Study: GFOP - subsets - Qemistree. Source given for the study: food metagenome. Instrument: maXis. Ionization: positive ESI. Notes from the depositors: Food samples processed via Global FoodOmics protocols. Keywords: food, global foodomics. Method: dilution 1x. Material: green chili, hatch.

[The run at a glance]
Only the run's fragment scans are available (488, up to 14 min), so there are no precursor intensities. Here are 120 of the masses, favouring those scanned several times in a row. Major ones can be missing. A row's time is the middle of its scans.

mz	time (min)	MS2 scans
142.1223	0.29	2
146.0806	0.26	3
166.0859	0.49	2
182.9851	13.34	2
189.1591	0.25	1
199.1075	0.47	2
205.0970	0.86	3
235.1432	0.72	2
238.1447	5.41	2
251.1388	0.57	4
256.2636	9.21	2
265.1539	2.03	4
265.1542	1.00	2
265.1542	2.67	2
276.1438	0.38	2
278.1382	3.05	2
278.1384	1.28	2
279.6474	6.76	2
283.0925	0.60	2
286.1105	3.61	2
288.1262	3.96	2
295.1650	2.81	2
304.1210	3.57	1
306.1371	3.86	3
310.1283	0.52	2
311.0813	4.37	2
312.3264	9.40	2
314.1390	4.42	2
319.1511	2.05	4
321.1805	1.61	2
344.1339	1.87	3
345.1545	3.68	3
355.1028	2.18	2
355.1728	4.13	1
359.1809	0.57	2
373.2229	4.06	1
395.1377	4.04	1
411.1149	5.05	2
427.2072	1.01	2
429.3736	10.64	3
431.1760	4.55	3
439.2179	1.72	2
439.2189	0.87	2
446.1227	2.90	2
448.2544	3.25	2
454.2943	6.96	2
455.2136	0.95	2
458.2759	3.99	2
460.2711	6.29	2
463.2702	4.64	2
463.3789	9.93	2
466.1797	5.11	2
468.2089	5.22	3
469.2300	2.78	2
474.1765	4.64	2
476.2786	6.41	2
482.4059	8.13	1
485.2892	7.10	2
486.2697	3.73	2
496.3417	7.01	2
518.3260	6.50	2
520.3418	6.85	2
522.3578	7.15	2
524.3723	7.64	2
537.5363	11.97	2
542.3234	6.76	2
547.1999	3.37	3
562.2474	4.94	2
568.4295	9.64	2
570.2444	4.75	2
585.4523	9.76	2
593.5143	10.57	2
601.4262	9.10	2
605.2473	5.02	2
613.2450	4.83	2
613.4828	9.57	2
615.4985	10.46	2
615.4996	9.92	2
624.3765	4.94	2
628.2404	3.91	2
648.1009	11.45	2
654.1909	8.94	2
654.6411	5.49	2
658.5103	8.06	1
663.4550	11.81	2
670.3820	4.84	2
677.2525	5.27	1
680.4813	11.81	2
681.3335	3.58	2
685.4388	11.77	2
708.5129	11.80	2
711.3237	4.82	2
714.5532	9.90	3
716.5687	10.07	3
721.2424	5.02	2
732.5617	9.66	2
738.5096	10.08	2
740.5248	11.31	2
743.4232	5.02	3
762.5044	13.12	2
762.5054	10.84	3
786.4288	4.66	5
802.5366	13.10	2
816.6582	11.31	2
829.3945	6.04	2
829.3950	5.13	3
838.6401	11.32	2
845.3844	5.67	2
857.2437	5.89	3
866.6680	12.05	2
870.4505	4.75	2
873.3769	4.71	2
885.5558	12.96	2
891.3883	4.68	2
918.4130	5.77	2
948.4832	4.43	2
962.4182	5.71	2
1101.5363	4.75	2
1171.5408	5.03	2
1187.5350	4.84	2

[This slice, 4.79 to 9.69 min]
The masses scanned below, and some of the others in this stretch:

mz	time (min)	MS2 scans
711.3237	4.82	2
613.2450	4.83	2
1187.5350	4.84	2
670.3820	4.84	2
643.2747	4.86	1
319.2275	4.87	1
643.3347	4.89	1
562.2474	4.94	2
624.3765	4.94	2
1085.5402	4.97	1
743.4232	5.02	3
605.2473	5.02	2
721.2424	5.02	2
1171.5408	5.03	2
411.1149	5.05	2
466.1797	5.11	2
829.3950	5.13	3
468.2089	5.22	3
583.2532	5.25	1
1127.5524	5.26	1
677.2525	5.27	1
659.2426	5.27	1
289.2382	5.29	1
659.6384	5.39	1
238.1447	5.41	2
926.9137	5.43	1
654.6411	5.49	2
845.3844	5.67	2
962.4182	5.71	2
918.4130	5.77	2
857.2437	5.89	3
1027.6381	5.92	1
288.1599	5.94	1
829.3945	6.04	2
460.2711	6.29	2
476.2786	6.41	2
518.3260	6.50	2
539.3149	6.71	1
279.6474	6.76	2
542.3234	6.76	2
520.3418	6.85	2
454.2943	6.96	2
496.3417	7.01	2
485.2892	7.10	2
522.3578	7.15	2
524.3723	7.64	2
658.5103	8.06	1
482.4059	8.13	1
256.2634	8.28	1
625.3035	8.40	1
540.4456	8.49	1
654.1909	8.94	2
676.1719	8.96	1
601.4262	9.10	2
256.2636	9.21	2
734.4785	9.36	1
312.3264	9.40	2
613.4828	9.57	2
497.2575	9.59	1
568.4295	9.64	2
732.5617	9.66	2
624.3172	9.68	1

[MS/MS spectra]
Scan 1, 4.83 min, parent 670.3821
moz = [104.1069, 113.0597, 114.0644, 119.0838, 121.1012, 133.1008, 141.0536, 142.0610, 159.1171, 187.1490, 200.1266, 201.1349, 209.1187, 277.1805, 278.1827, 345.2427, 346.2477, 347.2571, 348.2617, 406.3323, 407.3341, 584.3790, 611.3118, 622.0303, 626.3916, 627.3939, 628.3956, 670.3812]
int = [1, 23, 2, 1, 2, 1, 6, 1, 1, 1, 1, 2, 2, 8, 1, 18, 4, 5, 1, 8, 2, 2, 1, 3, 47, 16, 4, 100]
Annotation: Neutral losses: CO2 to 626.3916. Low-mass fragments fit 121.1012 C9H13+. Formula candidates: C34H56NO12+ 0.19.

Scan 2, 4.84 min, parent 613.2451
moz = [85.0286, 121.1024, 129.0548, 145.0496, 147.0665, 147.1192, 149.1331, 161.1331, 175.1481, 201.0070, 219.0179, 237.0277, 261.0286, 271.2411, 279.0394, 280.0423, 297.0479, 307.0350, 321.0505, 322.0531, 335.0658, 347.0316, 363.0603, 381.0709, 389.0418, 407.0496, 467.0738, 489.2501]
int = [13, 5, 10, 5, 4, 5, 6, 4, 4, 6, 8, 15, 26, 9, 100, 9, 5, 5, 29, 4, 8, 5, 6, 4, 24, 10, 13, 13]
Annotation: Low-mass fragments fit 149.1331 C11H17+, 85.0286 C4H5O2+.

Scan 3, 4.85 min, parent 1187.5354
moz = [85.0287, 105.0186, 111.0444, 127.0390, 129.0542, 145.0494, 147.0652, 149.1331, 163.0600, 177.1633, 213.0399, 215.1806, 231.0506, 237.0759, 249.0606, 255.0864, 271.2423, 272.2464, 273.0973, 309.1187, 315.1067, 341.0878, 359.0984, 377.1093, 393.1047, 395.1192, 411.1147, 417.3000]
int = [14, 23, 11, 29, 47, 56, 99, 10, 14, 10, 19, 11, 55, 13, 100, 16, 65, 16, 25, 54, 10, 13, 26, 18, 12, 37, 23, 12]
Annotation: Low-mass fragments fit 149.1331 C11H17+, 111.0444 C6H7O2+, 105.0186 C3H5O4+, 85.0287 C4H5O2+.

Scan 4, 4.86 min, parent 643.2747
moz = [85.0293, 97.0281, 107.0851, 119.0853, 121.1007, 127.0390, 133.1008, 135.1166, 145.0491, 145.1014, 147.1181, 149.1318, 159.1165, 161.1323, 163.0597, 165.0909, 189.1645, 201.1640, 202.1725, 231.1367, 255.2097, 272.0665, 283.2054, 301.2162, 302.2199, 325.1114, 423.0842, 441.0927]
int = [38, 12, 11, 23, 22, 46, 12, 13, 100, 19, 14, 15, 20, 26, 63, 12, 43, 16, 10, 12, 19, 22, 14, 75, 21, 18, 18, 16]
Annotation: Low-mass fragments fit 161.1323 C12H17+, 159.1165 C12H15+, 149.1318 C11H17+, 145.1014 C11H13+, 135.1166 C10H15+, 133.1008 C10H13+, 121.1007 C9H13+, 119.0853 C9H11+, 107.0851 C8H11+, 85.0293 C4H5O2+.

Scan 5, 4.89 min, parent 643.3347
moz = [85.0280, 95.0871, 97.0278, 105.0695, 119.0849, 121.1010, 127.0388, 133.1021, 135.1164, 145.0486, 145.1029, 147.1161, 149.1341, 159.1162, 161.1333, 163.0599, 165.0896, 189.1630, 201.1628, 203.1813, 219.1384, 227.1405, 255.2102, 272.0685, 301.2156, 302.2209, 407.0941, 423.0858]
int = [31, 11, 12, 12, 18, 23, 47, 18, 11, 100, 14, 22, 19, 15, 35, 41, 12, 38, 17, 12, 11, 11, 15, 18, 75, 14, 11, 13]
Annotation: Likely formula C32H50O13 ([M+H]+, ion C32H51O13+). (p = 0.84).
Fragment ions: 301.2156 = C20H29O2+ | 272.0685 = C15H12O5+• | 255.2102 = C19H27+ | 219.1384 = C14H19O2+ | 201.1628 = C15H21+ | 189.1630 = C14H21+ | 163.0599 = C6H11O5+ | 161.1333 = C12H17+ | 159.1162 = C12H15+ | 147.1161 = C11H15+ | 145.0486 = C6H9O4+ | 135.1164 = C10H15+ | 133.1021 = C10H13+ | 127.0388 = C6H7O3+ | 121.1010 = C9H13+ | 119.0849 = C9H11+ | 105.0695 = C8H9+ | 97.0278 = C5H5O2+ | 85.0280 = C4H5O2+
Candidates for C32H50O13 [M+H]+, with the chance of each: 0.13 Steviolbioside, C=C1CC23CCC4C(C)(C(=O)O)CCCC4(C)C2CCC1(OC1OC(CO)C(O)C(O)C1OC1OC(CO)C(O)C(O)C1O)C3 | 0.87 none of these

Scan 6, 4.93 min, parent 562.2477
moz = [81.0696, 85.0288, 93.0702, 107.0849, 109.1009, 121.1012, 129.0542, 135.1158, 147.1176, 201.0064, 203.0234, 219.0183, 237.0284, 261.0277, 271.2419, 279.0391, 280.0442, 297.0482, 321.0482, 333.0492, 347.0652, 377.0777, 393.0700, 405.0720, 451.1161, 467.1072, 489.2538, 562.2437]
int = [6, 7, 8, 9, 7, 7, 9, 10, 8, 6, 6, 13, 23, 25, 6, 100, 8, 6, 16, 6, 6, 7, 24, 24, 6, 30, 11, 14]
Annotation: Low-mass fragments fit 147.1176 C11H15+, 121.1012 C9H13+, 109.1009 C8H13+, 107.0849 C8H11+, 93.0702 C7H9+, 85.0288 C4H5O2+, 81.0696 C6H9+.

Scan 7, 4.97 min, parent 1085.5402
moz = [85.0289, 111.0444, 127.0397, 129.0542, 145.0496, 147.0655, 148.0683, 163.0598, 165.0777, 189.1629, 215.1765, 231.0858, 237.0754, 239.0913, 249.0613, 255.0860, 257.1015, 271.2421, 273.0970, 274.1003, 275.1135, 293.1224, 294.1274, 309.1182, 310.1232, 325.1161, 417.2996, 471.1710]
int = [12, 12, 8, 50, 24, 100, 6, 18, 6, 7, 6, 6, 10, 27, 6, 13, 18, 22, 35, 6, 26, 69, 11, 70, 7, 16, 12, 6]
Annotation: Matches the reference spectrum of Capsianoside ii. Formula C50H84O25, ion [M+H]+, structure C=CC(C)(CCC=C(C)CCC=C(C)CCC=C(C)COC1OC(C)C(O)C(OC2OC(COC3OC(C)C(O)C(O)C3O)C(O)C(O)C2O)C1O)OC1OC(CO)C(O)C(O)C1OC1OC(CO)C(O)C(O)C1O. A positional isomer or stereoisomer could give the same spectrum. Class: Lipids and lipid-like molecules / Prenol lipids.
Fragment ions: 417.2996 = C26H41O4+ | 309.1182 = C12H21O9+ | 293.1224 = C12H21O8+ | 275.1135 = C12H19O7+ | 273.0970 = C12H17O7+ | 271.2421 = C20H31+ | 257.1015 = C12H17O6+ | 255.0860 = C12H15O6+ | 239.0913 = C12H15O5+ | 237.0754 = C12H13O5+ | 189.1629 = C14H21+ | 163.0598 = C6H11O5+ | 147.0655 = C6H11O4+ | 145.0496 = C6H9O4+ | 129.0542 = C6H9O3+ | 127.0397 = C6H7O3+ | 111.0444 = C6H7O2+ | 85.0289 = C4H5O2+

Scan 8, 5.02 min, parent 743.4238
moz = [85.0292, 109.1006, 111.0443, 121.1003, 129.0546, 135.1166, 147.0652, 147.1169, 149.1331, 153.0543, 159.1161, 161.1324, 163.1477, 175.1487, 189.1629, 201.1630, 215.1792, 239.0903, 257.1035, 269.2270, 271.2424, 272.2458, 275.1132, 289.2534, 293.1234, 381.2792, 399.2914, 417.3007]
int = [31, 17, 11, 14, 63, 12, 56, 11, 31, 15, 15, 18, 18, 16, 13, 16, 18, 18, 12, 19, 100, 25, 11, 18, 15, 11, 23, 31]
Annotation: Likely formula C38H62O14 ([M+H]+, ion C38H63O14+). (p = 0.77). Likely class: Prenol lipids.
Fragment ions: 417.3007 = C26H41O4+ | 399.2914 = C26H39O3+ | 381.2792 = C26H37O2+ | 293.1234 = C12H21O8+ | 289.2534 = C20H33O+ | 275.1132 = C12H19O7+ | 271.2424 = C20H31+ | 269.2270 = C20H29+ | 257.1035 = C12H17O6+ | 239.0903 = C12H15O5+ | 215.1792 = C16H23+ | 201.1630 = C15H21+ | 189.1629 = C14H21+ | 175.1487 = C13H19+ | 163.1477 = C12H19+ | 161.1324 = C12H17+ | 159.1161 = C12H15+ | 153.0543 = C8H9O3+ | 149.1331 = C11H17+ | 147.1169 = C11H15+ | 147.0652 = C6H11O4+ | 135.1166 = C10H15+ | 129.0546 = C6H9O3+ | 121.1003 = C9H13+ | 111.0443 = C6H7O2+ | 109.1006 = C8H13+ | 85.0292 = C4H5O2+

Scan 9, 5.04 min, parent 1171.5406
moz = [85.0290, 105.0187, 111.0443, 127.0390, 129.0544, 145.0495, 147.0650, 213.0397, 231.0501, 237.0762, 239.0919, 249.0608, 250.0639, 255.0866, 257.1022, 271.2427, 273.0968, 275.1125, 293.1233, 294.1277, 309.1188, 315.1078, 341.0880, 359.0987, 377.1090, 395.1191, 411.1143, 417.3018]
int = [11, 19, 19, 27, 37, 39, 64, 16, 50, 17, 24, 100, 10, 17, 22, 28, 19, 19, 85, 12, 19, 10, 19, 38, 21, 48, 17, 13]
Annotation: Ion formula C53H87O28+; adduct and structure open. (p = 0.91). Likely class: Prenol lipids.
Fragment ions: 417.3018 = C26H41O4+ | 395.1191 = C15H23O12+ | 377.1090 = C15H21O11+ | 359.0987 = C15H19O10+ | 341.0880 = C15H17O9+ | 315.1078 = C14H19O8+ | 309.1188 = C12H21O9+ | 293.1233 = C12H21O8+ | 275.1125 = C12H19O7+ | 273.0968 = C12H17O7+ | 271.2427 = C20H31+ | 257.1022 = C12H17O6+ | 255.0866 = C12H15O6+ | 249.0608 = C9H13O8+ | 239.0919 = C12H15O5+ | 237.0762 = C12H13O5+ | 231.0501 = C9H11O7+ | 213.0397 = C9H9O6+ | 147.0650 = C6H11O4+ | 145.0495 = C6H9O4+ | 129.0544 = C6H9O3+ | 127.0390 = C6H7O3+ | 111.0443 = C6H7O2+ | 105.0187 = C3H5O4+ | 85.0290 = C4H5O2+

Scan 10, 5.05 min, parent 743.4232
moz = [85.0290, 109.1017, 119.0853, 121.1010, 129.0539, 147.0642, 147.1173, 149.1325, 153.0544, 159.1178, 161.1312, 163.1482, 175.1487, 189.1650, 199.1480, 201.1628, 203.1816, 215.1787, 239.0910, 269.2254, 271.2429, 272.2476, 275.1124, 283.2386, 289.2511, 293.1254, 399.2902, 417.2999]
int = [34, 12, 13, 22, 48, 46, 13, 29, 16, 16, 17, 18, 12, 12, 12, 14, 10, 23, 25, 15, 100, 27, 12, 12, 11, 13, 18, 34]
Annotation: Likely formula C38H62O14 ([M+H]+, ion C38H63O14+). (p = 0.77). Likely class: Prenol lipids.
Fragment ions: 417.2999 = C26H41O4+ | 399.2902 = C26H39O3+ | 289.2511 = C20H33O+ | 275.1124 = C12H19O7+ | 271.2429 = C20H31+ | 269.2254 = C20H29+ | 239.0910 = C12H15O5+ | 215.1787 = C16H23+ | 201.1628 = C15H21+ | 199.1480 = C15H19+ | 189.1650 = C14H21+ | 175.1487 = C13H19+ | 163.1482 = C12H19+ | 161.1312 = C12H17+ | 159.1178 = C12H15+ | 153.0544 = C8H9O3+ | 149.1325 = C11H17+ | 147.1173 = C11H15+ | 147.0642 = C6H11O4+ | 129.0539 = C6H9O3+ | 121.1010 = C9H13+ | 119.0853 = C9H11+ | 109.1017 = C8H13+ | 85.0290 = C4H5O2+

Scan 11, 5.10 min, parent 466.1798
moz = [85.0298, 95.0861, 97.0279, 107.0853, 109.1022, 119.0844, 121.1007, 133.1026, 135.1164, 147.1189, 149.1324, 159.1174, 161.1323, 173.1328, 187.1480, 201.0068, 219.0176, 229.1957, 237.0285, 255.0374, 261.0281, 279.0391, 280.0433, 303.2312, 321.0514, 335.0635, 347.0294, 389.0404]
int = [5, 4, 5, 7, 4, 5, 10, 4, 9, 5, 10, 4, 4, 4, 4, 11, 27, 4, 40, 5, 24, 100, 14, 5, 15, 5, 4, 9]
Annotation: Low-mass fragments fit 149.1324 C11H17+, 135.1164 C10H15+, 121.1007 C9H13+, 107.0853 C8H11+.

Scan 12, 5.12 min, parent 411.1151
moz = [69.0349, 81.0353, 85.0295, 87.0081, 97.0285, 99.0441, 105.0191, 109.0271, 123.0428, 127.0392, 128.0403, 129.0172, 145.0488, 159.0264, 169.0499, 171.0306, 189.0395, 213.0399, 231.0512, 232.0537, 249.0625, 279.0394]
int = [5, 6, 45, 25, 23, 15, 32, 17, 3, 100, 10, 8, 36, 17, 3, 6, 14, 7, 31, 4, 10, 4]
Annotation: Best ion formula, uncertain: C15H23O13+. (p = 0.80).
Fragment ions: 231.0512 = C9H11O7+ (C6H12O6 lost) | 213.0399 = C9H9O6+ (C6H14O7 lost) | 189.0395 = C7H9O6+ | 145.0488 = C6H9O4+ | 129.0172 = C5H5O4+ | 127.0392 = C6H7O3+ | 109.0271 = C6H5O2+ | 105.0191 = C3H5O4+ | 99.0441 = C5H7O2+ | 97.0285 = C5H5O2+ | 87.0081 = C3H3O3+
Candidates for C15H24O14 [M+H-H2O]+, with the chance of each: 0.11 O=C(O)CC(=O)OCC1OC(OC2C(CO)OC(O)C(O)C2O)C(O)C(O)C1O (in silico) | 0.06 O=C(O)CC(=O)OCC1OC(OCC2OC(O)C(O)C(O)C2O)C(O)C(O)C1O (in silico) | 0.83 none of these

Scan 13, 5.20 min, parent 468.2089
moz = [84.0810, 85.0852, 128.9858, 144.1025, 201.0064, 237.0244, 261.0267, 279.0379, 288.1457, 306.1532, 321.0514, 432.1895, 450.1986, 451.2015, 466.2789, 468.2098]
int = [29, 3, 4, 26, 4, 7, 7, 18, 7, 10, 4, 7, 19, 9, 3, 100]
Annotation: Neutral losses: H2O to 450.1986, C6H10O5 to 306.1532, C6H12O6 to 288.1457, C12H20O10 to 144.1025. Low-mass fragments fit 144.1025 C7H14NO2+, 84.0810 C5H10N+.

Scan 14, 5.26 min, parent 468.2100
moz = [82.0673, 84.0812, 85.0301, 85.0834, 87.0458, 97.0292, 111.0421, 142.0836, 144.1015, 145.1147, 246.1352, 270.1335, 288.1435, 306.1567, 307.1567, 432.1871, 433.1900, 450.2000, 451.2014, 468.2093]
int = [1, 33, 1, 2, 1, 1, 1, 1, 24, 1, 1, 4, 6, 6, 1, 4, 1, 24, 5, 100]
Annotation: Best ion formula, uncertain: C19H34NO12+. (p = 0.60).
Fragment ions: 468.2093 = C19H34NO12+ precursor | 432.1871 = C19H30NO10+ (2 H2O lost) | 288.1435 = C13H22NO6+ (C6H12O6 lost) | 270.1335 = C13H20NO5+ (C6H14O7 lost) | 144.1015 = C7H14NO2+ | 97.0292 = C5H5O2+ | 84.0812 = C5H10N+

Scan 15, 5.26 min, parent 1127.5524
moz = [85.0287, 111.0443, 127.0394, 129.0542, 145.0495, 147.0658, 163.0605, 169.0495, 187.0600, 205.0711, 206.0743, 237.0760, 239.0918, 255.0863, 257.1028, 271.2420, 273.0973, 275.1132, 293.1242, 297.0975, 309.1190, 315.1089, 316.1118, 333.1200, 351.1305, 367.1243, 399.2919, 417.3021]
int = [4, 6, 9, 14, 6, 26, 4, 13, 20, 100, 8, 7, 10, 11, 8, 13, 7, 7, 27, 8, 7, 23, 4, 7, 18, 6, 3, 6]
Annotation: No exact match. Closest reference: Capsianoside ii, C=CC(C)(CCC=C(C)CCC=C(C)CCC=C(C)COC1OC(C)C(O)C(OC2OC(COC3OC(C)C(O)C(O)C3O)C(O)C(O)C2O)C1O)OC1OC(CO)C(O)C(O)C1OC1OC(CO)C(O)C(O)C1O ([M+H]+ 1085.5374), shifted by +42.0106 (+C2H2O). So [M+H]+ of C52H86O26. The link is tentative.
Fragment ions: 417.3021 = C26H41O4+ | 399.2919 = C26H39O3+ | 367.1243 = C14H23O11+ | 351.1305 = C14H23O10+ | 315.1089 = C14H19O8+ | 309.1190 = C12H21O9+ | 297.0975 = C14H17O7+ | 293.1242 = C12H21O8+ | 275.1132 = C12H19O7+ | 273.0973 = C12H17O7+ | 271.2420 = C20H31+ | 257.1028 = C12H17O6+ | 255.0863 = C12H15O6+ | 239.0918 = C12H15O5+ | 237.0760 = C12H13O5+ | 205.0711 = C8H13O6+ | 187.0600 = C8H11O5+ | 169.0495 = C8H9O4+ | 163.0605 = C6H11O5+ | 147.0658 = C6H11O4+ | 145.0495 = C6H9O4+ | 129.0542 = C6H9O3+ | 127.0394 = C6H7O3+ | 111.0443 = C6H7O2+ | 85.0287 = C4H5O2+

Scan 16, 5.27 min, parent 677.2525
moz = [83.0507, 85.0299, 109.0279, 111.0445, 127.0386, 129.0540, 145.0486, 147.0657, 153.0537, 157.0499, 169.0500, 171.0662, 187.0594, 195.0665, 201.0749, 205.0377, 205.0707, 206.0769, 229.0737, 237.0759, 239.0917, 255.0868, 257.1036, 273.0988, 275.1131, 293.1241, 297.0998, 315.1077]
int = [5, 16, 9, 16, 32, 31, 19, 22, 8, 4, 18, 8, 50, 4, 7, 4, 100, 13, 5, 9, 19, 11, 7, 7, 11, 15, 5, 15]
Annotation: Best ion formula, uncertain: C26H45O20+. (p = 0.59). Likely class: Organooxygen compounds.
Fragment ions: 315.1077 = C14H19O8+ | 293.1241 = C12H21O8+ | 275.1131 = C12H19O7+ | 255.0868 = C12H15O6+ | 239.0917 = C12H15O5+ | 237.0759 = C12H13O5+ | 205.0707 = C8H13O6+ | 201.0749 = C9H13O5+ | 187.0594 = C8H11O5+ | 171.0662 = C8H11O4+ | 169.0500 = C8H9O4+ | 157.0499 = C7H9O4+ | 153.0537 = C8H9O3+ | 147.0657 = C6H11O4+ | 145.0486 = C6H9O4+ | 129.0540 = C6H9O3+ | 127.0386 = C6H7O3+ | 111.0445 = C6H7O2+ | 109.0279 = C6H5O2+

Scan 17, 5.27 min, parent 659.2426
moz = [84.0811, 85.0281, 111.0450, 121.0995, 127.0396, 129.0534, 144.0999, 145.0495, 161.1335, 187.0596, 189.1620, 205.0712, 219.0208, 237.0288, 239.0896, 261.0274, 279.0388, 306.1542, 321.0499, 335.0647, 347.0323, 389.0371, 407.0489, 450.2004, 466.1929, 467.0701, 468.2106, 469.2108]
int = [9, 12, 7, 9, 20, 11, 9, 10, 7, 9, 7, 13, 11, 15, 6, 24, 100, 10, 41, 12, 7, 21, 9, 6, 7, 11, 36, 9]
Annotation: Low-mass fragments fit 161.1335 C12H17+, 127.0396 C6H7O3+, 111.0450 C6H7O2+, 85.0281 C4H5O2+, 84.0811 C5H10N+.

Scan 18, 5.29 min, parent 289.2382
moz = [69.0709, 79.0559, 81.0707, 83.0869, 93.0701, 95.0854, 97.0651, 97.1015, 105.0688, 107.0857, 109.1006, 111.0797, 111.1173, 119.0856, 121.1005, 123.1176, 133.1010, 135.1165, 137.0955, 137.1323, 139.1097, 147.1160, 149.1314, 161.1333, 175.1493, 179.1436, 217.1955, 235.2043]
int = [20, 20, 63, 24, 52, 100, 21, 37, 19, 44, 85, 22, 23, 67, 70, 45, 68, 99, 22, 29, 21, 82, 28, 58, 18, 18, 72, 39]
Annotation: Likely formula C16H32O4 ([M+H]+, ion C16H33O4+). (p = 1.00).
Fragment ions: 235.2043 = C16H27O+ (3 H2O lost) | 217.1955 = C16H25+ | 149.1314 = C11H17+ | 147.1160 = C11H15+ | 137.1323 = C10H17+ | 137.0955 = C9H13O+ | 135.1165 = C10H15+ | 133.1010 = C10H13+ | 123.1176 = C9H15+ | 121.1005 = C9H13+ | 119.0856 = C9H11+ | 111.1173 = C8H15+ (C8H18O4 lost) | 111.0797 = C7H11O+ | 109.1006 = C8H13+ | 107.0857 = C8H11+ | 105.0688 = C8H9+ | 97.1015 = C7H13+ (C9H20O4 lost) | 97.0651 = C6H9O+ | 95.0854 = C7H11+ | 93.0701 = C7H9+ | 81.0707 = C6H9+ | 69.0709 = C5H9+
Candidates for C16H32O4 [M+H]+, with the chance of each: 0.06 9,16-dihydroxy-palmitic acid, O=C(O)CCCCCCCC(O)CCCCCCCO | 0.05 10,16-dihydroxyhexadecanoic acid, O=C(O)CCCCCCCCC(O)CCCCCCO | 0.04 8,16-dihydroxyhexadecanoic acid, O=C(O)CCCCCCC(O)CCCCCCCCO | 0.85 none of these

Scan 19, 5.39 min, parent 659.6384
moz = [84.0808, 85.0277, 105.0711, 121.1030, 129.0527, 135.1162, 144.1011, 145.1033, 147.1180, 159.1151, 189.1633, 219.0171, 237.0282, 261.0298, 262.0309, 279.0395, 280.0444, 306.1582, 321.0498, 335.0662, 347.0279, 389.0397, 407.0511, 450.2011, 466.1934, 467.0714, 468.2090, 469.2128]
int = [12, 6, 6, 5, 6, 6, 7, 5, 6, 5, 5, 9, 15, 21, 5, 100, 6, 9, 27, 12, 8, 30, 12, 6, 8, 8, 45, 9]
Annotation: Low-mass fragments fit 135.1162 C10H15+, 85.0277 C4H5O2+, 84.0808 C5H10N+.

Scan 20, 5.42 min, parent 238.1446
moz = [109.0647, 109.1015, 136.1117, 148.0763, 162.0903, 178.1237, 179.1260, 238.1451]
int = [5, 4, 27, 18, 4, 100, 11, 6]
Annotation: Likely formula C13H19NO3 ([M+H]+, ion C13H20NO3+). (p = 0.85).
Fragment ions: 238.1451 = C13H20NO3+ precursor | 178.1237 = C11H16NO+ (C2H4O2 lost) | 162.0903 = C10H12NO+ (C3H8O2 lost) | 148.0763 = C9H10NO+ (C4H10O2 lost) | 136.1117 = C9H14N+ (C4H6O3 lost) | 109.1015 = C8H13+ (C5H7NO3 lost) | 109.0647 = C7H9O+ (C6H11NO2 lost)

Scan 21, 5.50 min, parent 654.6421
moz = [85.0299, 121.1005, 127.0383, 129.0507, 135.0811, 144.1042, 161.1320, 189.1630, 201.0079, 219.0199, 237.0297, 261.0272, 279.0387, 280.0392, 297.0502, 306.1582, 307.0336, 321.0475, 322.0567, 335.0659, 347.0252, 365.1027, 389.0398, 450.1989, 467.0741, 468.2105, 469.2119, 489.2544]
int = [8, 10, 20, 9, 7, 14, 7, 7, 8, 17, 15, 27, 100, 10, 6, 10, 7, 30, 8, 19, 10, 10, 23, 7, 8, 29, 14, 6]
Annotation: Low-mass fragments fit 161.1320 C12H17+, 135.0811 C9H11O+, 121.1005 C9H13+.

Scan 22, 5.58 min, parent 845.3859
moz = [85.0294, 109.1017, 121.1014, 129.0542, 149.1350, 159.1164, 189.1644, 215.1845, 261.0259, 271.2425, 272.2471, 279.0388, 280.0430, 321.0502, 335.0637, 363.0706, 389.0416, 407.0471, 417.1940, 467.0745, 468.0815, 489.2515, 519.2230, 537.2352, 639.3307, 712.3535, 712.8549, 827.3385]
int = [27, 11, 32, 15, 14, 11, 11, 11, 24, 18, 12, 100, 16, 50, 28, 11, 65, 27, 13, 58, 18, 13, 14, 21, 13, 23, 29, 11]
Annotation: Low-mass fragments fit 159.1164 C12H15+, 121.1014 C9H13+, 109.1017 C8H13+, 85.0294 C4H5O2+.

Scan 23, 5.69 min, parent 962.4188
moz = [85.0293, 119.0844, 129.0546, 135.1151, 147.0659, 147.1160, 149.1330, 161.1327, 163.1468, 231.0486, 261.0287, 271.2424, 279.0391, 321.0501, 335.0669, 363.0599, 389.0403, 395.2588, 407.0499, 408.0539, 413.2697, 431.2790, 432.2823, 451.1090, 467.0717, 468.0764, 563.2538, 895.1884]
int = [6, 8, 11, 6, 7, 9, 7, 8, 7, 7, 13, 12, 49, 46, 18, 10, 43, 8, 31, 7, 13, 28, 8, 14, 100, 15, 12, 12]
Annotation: Low-mass fragments fit 161.1327 C12H17+, 149.1330 C11H17+, 85.0293 C4H5O2+.

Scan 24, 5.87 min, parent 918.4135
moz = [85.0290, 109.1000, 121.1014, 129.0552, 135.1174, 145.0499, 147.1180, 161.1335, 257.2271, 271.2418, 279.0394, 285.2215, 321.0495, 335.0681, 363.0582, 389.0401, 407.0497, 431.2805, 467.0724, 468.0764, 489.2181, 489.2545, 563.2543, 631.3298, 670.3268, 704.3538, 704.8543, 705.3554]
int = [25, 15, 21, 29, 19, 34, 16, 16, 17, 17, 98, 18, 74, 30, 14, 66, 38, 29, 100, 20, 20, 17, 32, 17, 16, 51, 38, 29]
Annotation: Low-mass fragments fit 135.1174 C10H15+, 129.0552 C6H9O3+, 121.1014 C9H13+, 85.0290 C4H5O2+.

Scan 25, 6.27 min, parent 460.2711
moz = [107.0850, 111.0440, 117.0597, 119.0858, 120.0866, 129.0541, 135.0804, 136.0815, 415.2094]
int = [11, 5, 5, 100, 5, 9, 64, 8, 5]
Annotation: Low-mass fragments fit 119.0858 C9H11+, 107.0850 C8H11+. Formula candidates: C26H38NO6+ 0.45. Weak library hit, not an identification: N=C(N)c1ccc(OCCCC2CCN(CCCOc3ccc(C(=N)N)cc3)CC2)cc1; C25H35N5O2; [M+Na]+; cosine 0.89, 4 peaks.

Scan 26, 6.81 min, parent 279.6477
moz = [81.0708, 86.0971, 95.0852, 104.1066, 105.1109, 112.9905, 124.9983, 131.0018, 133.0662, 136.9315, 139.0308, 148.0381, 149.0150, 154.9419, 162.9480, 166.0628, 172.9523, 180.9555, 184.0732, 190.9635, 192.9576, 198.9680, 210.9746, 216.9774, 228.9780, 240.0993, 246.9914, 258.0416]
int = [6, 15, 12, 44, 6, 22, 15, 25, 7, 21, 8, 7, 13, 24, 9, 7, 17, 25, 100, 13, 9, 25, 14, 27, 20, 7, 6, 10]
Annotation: No annotation.

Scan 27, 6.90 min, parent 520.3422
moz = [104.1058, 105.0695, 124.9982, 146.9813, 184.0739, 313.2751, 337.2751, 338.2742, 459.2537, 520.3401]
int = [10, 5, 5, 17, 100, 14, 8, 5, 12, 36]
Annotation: Tentatively the lipid LPC 18:2 (C26H50NO7P, [M+H]+). (p = 0.54).
Fragment ions: 520.3401 = C26H51NO7P+ precursor | 337.2751 = C21H37O3+ (C5H14NO4P lost) | 313.2751 = C19H37O3+ | 184.0739 = C5H15NO4P+ | 105.0695 = C8H9+ | 104.1058 = C5H14NO+

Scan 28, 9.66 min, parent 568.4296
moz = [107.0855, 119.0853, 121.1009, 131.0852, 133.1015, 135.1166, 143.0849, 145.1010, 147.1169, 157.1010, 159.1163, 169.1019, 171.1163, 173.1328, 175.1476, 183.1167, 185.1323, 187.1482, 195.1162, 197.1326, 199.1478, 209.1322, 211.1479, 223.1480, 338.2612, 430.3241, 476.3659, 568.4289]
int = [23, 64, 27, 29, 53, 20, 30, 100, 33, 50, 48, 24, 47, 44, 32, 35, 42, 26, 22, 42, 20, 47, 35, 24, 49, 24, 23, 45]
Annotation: Low-mass fragments fit 173.1328 C13H17+, 171.1163 C13H15+, 169.1019 C13H13+, 159.1163 C12H15+, 157.1010 C12H13+, 147.1169 C11H15+, 145.1010 C11H13+, 143.0849 C11H11+, 135.1166 C10H15+, 133.1015 C10H13+, 131.0852 C10H11+, 121.1009 C9H13+, 119.0853 C9H11+, 107.0855 C8H11+.

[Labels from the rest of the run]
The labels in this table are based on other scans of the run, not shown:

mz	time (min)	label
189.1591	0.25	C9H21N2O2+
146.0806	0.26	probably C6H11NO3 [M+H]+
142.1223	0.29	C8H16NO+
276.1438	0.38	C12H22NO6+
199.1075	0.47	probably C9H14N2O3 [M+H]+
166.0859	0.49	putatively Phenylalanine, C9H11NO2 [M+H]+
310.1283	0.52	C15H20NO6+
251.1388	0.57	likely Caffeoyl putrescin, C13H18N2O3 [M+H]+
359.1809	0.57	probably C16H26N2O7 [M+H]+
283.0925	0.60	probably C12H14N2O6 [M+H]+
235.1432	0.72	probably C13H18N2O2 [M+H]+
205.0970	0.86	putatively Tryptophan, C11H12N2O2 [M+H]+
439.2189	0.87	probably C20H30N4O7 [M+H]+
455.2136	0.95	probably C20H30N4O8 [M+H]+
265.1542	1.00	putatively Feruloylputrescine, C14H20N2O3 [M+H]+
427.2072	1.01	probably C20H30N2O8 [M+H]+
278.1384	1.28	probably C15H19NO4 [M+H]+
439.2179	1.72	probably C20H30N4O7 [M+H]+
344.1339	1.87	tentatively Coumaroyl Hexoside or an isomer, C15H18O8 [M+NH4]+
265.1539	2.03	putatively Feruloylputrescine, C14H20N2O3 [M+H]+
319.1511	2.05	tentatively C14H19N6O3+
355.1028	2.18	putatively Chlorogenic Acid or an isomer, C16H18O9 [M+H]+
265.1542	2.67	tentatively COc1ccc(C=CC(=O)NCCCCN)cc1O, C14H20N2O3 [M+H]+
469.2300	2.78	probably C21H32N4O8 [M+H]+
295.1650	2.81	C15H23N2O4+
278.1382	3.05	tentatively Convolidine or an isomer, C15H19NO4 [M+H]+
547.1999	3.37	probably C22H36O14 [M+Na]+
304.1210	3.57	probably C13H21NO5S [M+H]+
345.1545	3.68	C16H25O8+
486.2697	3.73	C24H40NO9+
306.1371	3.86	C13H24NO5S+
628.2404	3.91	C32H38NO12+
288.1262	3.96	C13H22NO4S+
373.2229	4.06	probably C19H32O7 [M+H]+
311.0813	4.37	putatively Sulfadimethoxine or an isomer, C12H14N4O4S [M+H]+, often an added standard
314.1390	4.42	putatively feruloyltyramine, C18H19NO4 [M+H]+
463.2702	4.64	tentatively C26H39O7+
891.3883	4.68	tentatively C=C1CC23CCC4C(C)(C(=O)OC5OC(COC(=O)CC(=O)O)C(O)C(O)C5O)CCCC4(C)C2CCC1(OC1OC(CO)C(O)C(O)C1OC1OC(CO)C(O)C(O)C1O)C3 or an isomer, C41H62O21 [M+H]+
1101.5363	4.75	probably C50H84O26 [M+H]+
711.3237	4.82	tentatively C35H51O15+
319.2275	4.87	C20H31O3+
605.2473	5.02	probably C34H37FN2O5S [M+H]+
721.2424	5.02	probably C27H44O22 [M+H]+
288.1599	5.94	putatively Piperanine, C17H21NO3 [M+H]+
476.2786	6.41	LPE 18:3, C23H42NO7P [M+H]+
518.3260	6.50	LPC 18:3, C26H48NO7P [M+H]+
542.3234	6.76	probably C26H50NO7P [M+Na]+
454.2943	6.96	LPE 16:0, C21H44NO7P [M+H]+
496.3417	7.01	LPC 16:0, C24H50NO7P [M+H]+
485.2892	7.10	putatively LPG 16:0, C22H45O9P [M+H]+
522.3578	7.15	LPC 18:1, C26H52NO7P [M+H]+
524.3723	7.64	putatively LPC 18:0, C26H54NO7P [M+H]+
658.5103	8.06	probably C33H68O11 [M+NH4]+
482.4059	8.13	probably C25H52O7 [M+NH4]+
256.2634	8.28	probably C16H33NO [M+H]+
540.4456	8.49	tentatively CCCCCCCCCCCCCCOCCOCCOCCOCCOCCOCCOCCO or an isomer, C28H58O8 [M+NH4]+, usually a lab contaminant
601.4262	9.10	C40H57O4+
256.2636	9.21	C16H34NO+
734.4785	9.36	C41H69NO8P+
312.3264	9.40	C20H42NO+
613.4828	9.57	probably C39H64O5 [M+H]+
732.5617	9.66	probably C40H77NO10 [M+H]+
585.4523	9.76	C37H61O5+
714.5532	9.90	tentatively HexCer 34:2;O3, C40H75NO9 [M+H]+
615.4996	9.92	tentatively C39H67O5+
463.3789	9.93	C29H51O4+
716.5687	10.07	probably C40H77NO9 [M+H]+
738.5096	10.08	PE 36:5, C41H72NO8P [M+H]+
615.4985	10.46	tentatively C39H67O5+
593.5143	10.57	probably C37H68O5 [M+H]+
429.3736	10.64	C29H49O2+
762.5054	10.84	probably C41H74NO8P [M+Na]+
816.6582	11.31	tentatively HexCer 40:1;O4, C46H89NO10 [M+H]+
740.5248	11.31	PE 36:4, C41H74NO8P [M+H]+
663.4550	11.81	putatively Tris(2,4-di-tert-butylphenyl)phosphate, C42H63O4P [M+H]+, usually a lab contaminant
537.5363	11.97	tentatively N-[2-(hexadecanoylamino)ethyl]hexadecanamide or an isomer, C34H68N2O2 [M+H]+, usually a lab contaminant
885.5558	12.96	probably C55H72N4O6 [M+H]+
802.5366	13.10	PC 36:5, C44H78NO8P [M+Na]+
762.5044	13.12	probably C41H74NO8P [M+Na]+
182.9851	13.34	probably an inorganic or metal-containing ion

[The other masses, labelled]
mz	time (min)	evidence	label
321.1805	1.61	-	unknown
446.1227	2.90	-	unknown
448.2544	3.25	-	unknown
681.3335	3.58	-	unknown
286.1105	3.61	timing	probably [M+H-H2O]+ of the molecule that gives 304.1210 (C13H21NO5S)
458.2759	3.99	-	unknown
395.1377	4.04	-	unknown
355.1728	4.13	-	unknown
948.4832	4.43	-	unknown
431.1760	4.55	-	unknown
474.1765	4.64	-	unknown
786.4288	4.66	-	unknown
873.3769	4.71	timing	probably [M+H-H2O]+ of the molecule that gives 891.3883 (C41H62O21)
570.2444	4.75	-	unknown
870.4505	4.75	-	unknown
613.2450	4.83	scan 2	unknown
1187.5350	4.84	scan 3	unknown
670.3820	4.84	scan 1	unknown
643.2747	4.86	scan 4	unknown
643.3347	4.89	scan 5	probably C32H50O13 [M+H]+
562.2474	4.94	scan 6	unknown
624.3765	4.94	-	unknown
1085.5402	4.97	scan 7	putatively Capsianoside ii or an isomer, C50H84O25 [M+H]+
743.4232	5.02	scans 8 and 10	probably C38H62O14 [M+H]+
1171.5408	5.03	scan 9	C53H87O28+
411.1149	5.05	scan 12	tentatively C15H23O13+
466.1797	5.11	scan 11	unknown
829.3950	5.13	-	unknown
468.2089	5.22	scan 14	tentatively C19H34NO12+
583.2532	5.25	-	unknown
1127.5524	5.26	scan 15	probably C52H86O26 [M+H]+
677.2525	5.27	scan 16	tentatively C26H45O20+
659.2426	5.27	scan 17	unknown
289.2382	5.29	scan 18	probably C16H32O4 [M+H]+
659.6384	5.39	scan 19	unknown
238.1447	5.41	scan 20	probably C13H19NO3 [M+H]+
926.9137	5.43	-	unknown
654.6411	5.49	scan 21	unknown
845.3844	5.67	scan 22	unknown
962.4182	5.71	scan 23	unknown
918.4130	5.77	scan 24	unknown
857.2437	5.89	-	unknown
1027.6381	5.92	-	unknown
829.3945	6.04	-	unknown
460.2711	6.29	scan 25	unknown
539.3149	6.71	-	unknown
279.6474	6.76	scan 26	unknown
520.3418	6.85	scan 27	tentatively LPC 18:2, C26H50NO7P [M+H]+
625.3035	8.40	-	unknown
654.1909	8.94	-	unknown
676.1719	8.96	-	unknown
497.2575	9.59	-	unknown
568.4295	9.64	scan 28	unknown
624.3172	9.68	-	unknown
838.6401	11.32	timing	probably [M+Na]+ of the molecule that gives 816.6582 (tentatively HexCer 40:1;O4)
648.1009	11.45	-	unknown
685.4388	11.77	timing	probably [M+Na]+ of the molecule that gives 663.4550 (putatively Tris(2,4-di-tert-butylphenyl)phosphate), usually a lab contaminant
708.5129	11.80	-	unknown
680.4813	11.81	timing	probably [M+NH4]+ of the molecule that gives 663.4550 (putatively Tris(2,4-di-tert-butylphenyl)phosphate), usually a lab contaminant
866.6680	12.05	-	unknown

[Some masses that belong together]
- At 3.57 min, 2 masses probably come from one molecule, C13H21NO5S: 304.1210 [M+H]+ and 286.1105 [M+H-H2O]+.
- At 4.68 min, 2 masses probably come from one molecule, tentatively C=C1CC23CCC4C(C)(C(=O)OC5OC(COC(=O)CC(=O)O)C(O)C(O)C5O)CCCC4(C)C2CCC1(OC1OC(CO)C(O)C(O)C1OC1OC(CO)C(O)C(O)C1O)C3 or an isomer (C41H62O21): 891.3883 [M+H]+ and 873.3769 [M+H-H2O]+.
- At 11.31 min, 2 masses probably come from one molecule, tentatively HexCer 40:1;O4 (C46H89NO10): 816.6582 [M+H]+ and 838.6401 [M+Na]+.
- At 11.81 min, 3 masses probably come from one molecule, putatively Tris(2,4-di-tert-butylphenyl)phosphate (C42H63O4P), usually a lab contaminant: 663.4550 [M+H]+, 685.4388 [M+Na]+ and 680.4813 [M+NH4]+.